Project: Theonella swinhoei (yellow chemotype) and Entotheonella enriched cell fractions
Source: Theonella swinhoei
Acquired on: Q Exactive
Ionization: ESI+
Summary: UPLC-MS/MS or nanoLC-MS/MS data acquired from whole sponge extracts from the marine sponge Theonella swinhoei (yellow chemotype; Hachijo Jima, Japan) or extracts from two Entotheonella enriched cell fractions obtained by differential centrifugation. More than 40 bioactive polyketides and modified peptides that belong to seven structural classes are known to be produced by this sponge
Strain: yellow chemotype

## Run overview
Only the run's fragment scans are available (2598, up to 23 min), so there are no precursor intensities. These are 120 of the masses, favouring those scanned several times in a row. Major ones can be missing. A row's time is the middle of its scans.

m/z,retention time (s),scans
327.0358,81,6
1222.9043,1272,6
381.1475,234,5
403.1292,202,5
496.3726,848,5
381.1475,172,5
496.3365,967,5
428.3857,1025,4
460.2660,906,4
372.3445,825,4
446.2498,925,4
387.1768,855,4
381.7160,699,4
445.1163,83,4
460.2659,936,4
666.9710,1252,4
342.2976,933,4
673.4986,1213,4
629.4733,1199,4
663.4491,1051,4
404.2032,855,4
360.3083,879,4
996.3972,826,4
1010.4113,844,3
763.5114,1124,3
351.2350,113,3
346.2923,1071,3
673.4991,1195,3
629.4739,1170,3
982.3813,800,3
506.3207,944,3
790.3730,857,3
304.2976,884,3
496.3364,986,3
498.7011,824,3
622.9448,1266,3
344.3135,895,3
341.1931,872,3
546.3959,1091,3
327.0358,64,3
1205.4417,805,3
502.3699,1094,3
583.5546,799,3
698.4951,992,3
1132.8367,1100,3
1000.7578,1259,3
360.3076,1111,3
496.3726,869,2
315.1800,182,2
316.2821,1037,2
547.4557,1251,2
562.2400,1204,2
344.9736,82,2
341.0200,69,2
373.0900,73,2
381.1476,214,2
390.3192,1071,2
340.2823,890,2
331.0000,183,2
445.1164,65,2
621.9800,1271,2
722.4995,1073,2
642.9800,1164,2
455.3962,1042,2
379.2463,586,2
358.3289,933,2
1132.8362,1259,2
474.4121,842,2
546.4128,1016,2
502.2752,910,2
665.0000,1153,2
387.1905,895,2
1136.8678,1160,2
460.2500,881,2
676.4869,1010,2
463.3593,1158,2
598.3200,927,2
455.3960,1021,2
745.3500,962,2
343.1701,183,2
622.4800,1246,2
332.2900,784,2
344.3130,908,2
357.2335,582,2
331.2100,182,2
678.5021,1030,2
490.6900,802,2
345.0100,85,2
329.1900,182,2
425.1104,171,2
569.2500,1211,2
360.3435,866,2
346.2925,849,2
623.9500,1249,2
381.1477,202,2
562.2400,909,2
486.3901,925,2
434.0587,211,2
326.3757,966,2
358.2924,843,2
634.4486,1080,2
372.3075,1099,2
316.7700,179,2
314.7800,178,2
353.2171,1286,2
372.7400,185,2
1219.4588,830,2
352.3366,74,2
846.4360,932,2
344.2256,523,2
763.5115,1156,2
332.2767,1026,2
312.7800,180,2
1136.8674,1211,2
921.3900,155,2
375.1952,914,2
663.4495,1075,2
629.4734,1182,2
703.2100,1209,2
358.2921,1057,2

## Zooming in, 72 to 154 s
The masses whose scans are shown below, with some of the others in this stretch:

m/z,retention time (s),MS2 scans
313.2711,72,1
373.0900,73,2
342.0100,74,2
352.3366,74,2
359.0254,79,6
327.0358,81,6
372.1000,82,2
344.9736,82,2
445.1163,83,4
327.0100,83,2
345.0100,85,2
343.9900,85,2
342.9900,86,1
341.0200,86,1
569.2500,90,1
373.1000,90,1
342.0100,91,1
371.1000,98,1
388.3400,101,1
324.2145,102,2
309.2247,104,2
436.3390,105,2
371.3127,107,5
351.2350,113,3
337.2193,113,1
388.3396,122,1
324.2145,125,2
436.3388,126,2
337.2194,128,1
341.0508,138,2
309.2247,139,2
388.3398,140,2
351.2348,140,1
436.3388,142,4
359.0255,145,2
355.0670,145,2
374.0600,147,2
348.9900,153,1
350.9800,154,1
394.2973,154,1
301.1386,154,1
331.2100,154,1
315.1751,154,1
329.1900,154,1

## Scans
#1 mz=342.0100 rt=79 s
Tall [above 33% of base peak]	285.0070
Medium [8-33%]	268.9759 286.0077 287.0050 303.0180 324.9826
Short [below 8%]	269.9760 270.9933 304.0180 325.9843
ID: Reads as siloxane background ion.

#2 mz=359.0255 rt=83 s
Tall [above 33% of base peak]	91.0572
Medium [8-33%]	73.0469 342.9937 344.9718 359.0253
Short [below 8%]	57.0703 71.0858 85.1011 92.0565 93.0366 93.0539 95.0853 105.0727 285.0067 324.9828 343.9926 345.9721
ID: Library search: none. Formula: undetermined. Low-mass fragments fit 71.0858 C5H11+, 57.0703 C4H9+.

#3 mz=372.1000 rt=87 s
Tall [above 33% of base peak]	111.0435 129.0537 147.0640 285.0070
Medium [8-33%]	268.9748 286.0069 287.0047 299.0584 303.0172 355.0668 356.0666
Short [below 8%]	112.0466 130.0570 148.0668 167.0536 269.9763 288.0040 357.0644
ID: Reads as siloxane background ion.

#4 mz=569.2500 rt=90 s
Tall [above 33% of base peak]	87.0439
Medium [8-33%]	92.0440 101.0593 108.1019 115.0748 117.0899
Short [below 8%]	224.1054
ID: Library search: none. Formula candidates: C23H41N2O14+, score 0.15. Low-mass fragments fit 115.0748 C6H11O2+, 101.0593 C5H9O2+, 87.0439 C4H7O2+.

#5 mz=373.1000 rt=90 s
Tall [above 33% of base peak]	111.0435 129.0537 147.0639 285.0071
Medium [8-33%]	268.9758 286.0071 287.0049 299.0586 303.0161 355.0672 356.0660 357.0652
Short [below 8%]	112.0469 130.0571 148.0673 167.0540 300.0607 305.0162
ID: Probably not a sample metabolite as such: magnesium adduct ion, MgC18H18N2O4Na+.

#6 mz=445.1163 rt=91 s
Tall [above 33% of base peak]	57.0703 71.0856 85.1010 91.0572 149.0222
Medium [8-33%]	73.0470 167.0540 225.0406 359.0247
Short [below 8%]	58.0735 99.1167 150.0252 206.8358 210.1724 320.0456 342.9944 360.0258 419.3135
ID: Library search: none. Formula: undetermined. Low-mass fragments fit 85.1010 C6H13+, 71.0856 C5H11+, 57.0703 C4H9+.

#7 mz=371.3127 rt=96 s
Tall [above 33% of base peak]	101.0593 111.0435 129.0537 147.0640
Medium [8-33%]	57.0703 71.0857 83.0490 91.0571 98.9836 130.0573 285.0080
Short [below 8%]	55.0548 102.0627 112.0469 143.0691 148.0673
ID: [M+H]+ of Di(2-ethylhexyl) adipate (C22H42O4); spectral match. O(CC(CC)CCCC)C(=O)CCCCC(=O)OCC(CC)CCCC. Compound class: Lipids and lipid-like molecules / Fatty Acyls.

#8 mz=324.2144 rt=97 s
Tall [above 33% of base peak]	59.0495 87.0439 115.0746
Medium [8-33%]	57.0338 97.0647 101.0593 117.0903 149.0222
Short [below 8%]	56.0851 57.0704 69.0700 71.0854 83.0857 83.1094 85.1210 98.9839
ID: The ion is C18H30NO4+.

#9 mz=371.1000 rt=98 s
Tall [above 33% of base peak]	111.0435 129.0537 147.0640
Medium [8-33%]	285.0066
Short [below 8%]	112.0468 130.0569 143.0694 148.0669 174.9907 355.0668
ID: Probably not a sample metabolite as such: magnesium adduct ion, MgC11H23O12+.

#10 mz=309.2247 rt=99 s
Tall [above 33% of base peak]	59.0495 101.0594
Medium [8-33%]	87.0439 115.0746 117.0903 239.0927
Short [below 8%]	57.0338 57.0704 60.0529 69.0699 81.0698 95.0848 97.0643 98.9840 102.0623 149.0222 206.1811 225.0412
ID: Likely formula C15H32O6 ([M+H]+, ion C15H33O6+). Likely class: Organooxygen compounds.
Possible structures for C15H32O6 [M+H]+ (probability):
PPG (5), CC(O)COC(C)COC(C)COC(C)COC(C)CO 8%
CC(O)COC(C)COCC(C)OCC(C)OCC(C)O 4%
other 88%

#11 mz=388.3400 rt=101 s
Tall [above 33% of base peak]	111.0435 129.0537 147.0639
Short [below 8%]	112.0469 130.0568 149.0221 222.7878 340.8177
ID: Peaks explained: 147.0639 C6H11O4+, 129.0537 C6H9O3+, 111.0435 C6H7O2+. Di(2-ethylhexyl) adipate, CCCCC(CC)COC(=O)CCCCC(=O)OCC(CC)CCCC or a close isomer (C22H42O4, [M+NH4]+). Likely class: Fatty Acyls.
Possible structures for C22H42O4 [M+NH4]+ (probability):
Di(2-ethylhexyl) adipate, CCCCC(CC)COC(=O)CCCCC(=O)OCC(CC)CCCC 45%
other 55%

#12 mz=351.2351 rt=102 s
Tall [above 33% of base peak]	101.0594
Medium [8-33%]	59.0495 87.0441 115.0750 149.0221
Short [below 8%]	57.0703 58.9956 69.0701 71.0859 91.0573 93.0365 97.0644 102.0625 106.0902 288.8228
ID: Likely formula C17H34O7 ([M+H]+, ion C17H35O7+).

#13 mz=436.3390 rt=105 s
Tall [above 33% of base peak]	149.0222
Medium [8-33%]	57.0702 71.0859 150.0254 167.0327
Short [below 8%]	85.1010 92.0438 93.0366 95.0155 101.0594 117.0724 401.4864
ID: Likely formula C26H42O4 ([M+NH4]+, ion C26H46NO4+). Likely class: Benzene and substituted derivatives.
Possible structures for C26H42O4 [M+NH4]+ (probability):
Dinonyl phthalate, CCCCCCCCCOC(=O)c1ccccc1C(=O)OCCCCCCCCC 11%
Octyl decyl phthalate, CCCCCCCCCCOC(=O)c1ccccc1C(=O)OCCCCCCCC 5%
1-O-heptyl 2-O-undecyl benzene-1,2-dicarboxylate, CCCCCCCCCCCOC(=O)c1ccccc1C(=O)OCCCCCCC 4%
bis(2-ethylheptyl) benzene-1,2-dicarboxylate, CCCCCC(CC)COC(=O)c1ccccc1C(=O)OCC(CC)CCCCC 3%
other 77%

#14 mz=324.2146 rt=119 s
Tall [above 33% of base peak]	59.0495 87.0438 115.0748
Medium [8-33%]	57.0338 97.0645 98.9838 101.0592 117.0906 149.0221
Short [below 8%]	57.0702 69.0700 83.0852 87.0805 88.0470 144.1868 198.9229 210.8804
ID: The ion is C18H30NO4+.

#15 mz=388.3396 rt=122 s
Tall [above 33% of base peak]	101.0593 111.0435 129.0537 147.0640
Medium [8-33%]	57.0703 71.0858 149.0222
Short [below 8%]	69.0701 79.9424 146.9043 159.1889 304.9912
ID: The ion is C22H46NO4+. Likely class: Fatty Acyls.

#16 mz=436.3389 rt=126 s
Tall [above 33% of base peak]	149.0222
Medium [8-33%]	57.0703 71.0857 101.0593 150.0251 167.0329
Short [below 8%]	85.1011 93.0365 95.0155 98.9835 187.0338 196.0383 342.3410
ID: Fragment formulas: 149.0222 C8H5O3+, 71.0857 C5H11+. Likely formula C26H42O4 ([M+NH4]+, ion C26H46NO4+). Likely class: Benzene and substituted derivatives.
Possible structures for C26H42O4 [M+NH4]+ (probability):
Dinonyl phthalate, CCCCCCCCCOC(=O)c1ccccc1C(=O)OCCCCCCCCC 11%
Octyl decyl phthalate, CCCCCCCCCCOC(=O)c1ccccc1C(=O)OCCCCCCCC 5%
1-O-heptyl 2-O-undecyl benzene-1,2-dicarboxylate, CCCCCCCCCCCOC(=O)c1ccccc1C(=O)OCCCCCCC 4%
bis(2-ethylheptyl) benzene-1,2-dicarboxylate, CCCCCC(CC)COC(=O)c1ccccc1C(=O)OCC(CC)CCCCC 3%
other 77%

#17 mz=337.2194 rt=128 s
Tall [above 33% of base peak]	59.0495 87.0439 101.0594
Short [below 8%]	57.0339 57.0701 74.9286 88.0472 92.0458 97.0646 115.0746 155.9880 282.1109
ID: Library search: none. Formula candidates: C16H33O7+, score 0.88. The first would be C16H32O7 as [M+H]+. Low-mass fragments fit 115.0746 C6H11O2+, 101.0594 C5H9O2+, 87.0439 C4H7O2+, 59.0495 C3H7O+.

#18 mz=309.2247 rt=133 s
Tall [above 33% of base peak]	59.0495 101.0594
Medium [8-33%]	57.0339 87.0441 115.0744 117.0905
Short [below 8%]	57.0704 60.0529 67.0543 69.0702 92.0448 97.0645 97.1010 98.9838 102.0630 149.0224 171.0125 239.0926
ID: Likely formula C15H32O6 ([M+H]+, ion C15H33O6+). Likely class: Organooxygen compounds.
Possible structures for C15H32O6 [M+H]+ (probability):
PPG (5), CC(O)COC(C)COC(C)COC(C)COC(C)CO 8%
CC(O)COC(C)COCC(C)OCC(C)OCC(C)O 4%
other 88%

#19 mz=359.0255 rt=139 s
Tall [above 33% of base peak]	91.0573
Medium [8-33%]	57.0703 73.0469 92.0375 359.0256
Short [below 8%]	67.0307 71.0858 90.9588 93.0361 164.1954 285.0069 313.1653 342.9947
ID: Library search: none. Formula: undetermined. Low-mass fragments fit 71.0858 C5H11+, 57.0703 C4H9+.

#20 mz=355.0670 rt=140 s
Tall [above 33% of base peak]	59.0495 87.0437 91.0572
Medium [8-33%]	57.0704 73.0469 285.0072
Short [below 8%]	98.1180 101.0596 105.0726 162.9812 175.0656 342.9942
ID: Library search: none. Formula: undetermined. Low-mass fragments fit 101.0596 C5H9O2+, 87.0437 C4H7O2+, 59.0495 C3H7O+.

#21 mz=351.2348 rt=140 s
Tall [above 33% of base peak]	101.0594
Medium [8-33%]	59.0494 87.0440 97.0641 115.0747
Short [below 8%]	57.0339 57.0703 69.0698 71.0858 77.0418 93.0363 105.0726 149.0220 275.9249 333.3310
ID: Assigned product ions: 115.0747 C6H11O2+, 101.0594 C5H9O2+, 59.0494 C3H7O+. Likely formula C17H34O7 ([M+H]+, ion C17H35O7+).

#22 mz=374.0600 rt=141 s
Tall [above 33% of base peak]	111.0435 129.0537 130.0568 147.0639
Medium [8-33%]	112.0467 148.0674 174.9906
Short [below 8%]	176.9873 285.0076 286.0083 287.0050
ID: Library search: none. Formula candidates: C12H18NNaO9P+, score 0.08. Low-mass fragments fit 111.0435 C6H7O2+.

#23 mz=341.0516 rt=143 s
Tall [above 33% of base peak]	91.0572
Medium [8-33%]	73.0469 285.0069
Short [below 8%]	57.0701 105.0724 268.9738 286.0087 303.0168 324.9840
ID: Reads as siloxane background ion. This scan alone may not settle the call.

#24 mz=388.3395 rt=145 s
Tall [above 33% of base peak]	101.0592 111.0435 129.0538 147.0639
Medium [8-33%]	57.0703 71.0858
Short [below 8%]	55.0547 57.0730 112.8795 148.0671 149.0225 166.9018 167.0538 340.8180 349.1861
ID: Fragments: 147.0639 C6H11O4+, 129.0538 C6H9O3+, 111.0435 C6H7O2+, 101.0592 C5H9O2+. The ion is C22H46NO4+. Likely class: Fatty Acyls.

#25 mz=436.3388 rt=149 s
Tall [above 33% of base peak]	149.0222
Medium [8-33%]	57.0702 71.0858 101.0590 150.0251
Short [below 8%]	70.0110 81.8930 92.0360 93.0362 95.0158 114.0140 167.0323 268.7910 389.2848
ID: Likely formula C26H42O4 ([M+NH4]+, ion C26H46NO4+). Likely class: Benzene and substituted derivatives.
Possible structures for C26H42O4 [M+NH4]+ (probability):
Dinonyl phthalate, CCCCCCCCCOC(=O)c1ccccc1C(=O)OCCCCCCCCC 11%
Octyl decyl phthalate, CCCCCCCCCCOC(=O)c1ccccc1C(=O)OCCCCCCCC 5%
1-O-heptyl 2-O-undecyl benzene-1,2-dicarboxylate, CCCCCCCCCCCOC(=O)c1ccccc1C(=O)OCCCCCCC 4%
bis(2-ethylheptyl) benzene-1,2-dicarboxylate, CCCCCC(CC)COC(=O)c1ccccc1C(=O)OCC(CC)CCCCC 3%
other 77%

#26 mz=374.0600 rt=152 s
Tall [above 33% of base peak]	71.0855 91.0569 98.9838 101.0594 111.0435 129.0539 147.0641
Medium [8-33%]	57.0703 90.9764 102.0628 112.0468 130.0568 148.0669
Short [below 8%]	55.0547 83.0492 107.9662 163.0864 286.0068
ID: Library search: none. Formula: undetermined. Low-mass fragments fit 129.0539 C6H9O3+, 111.0435 C6H7O2+, 101.0594 C5H9O2+, 71.0855 C5H11+, 57.0703 C4H9+.

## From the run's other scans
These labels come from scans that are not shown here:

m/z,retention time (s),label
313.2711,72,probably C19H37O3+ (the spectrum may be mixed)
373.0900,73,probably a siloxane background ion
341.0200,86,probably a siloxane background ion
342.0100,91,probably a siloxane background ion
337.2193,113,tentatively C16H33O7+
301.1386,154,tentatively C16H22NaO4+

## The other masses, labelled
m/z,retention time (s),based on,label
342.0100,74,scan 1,probably a siloxane background ion
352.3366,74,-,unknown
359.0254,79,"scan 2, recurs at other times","unknown (perhaps background, or a peak's tail)"
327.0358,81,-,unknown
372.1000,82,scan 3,probably a siloxane background ion
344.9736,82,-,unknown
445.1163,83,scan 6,unknown
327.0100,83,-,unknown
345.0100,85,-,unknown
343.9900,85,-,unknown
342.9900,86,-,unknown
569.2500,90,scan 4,unknown
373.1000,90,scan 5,probably a magnesium adduct ion
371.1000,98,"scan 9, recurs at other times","probably a magnesium adduct ion (perhaps background, or a peak's tail)"
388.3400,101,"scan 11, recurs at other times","Di(2-ethylhexyl) adipate or an isomer, C22H42O4 [M+NH4]+, usually a lab contaminant (perhaps background, or a peak's tail)"
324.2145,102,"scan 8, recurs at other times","C18H30NO4+ (perhaps background, or a peak's tail)"
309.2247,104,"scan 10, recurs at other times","probably C15H32O6 [M+H]+ (perhaps background, or a peak's tail)"
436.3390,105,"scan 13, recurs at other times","probably C26H42O4 [M+NH4]+ (perhaps background, or a peak's tail)"
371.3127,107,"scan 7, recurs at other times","putatively Di(2-ethylhexyl) adipate, C22H42O4 [M+H]+, usually a lab contaminant (perhaps background, or a peak's tail)"
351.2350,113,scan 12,probably C17H34O7 [M+H]+
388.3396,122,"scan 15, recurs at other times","C22H46NO4+ (perhaps background, or a peak's tail)"
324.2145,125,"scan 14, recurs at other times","C18H30NO4+ (perhaps background, or a peak's tail)"
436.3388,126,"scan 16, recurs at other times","probably C26H42O4 [M+NH4]+ (perhaps background, or a peak's tail)"
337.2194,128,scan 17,unknown
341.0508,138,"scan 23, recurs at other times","probably a siloxane background ion (perhaps background, or a peak's tail)"
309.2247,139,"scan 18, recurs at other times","probably C15H32O6 [M+H]+ (perhaps background, or a peak's tail)"
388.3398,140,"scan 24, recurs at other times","C22H46NO4+ (perhaps background, or a peak's tail)"
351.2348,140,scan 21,probably C17H34O7 [M+H]+
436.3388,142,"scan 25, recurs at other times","probably C26H42O4 [M+NH4]+ (perhaps background, or a peak's tail)"
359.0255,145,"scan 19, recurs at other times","unknown (perhaps background, or a peak's tail)"
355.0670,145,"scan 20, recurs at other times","unknown (perhaps background, or a peak's tail)"
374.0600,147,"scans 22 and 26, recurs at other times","unknown (perhaps background, or a peak's tail)"
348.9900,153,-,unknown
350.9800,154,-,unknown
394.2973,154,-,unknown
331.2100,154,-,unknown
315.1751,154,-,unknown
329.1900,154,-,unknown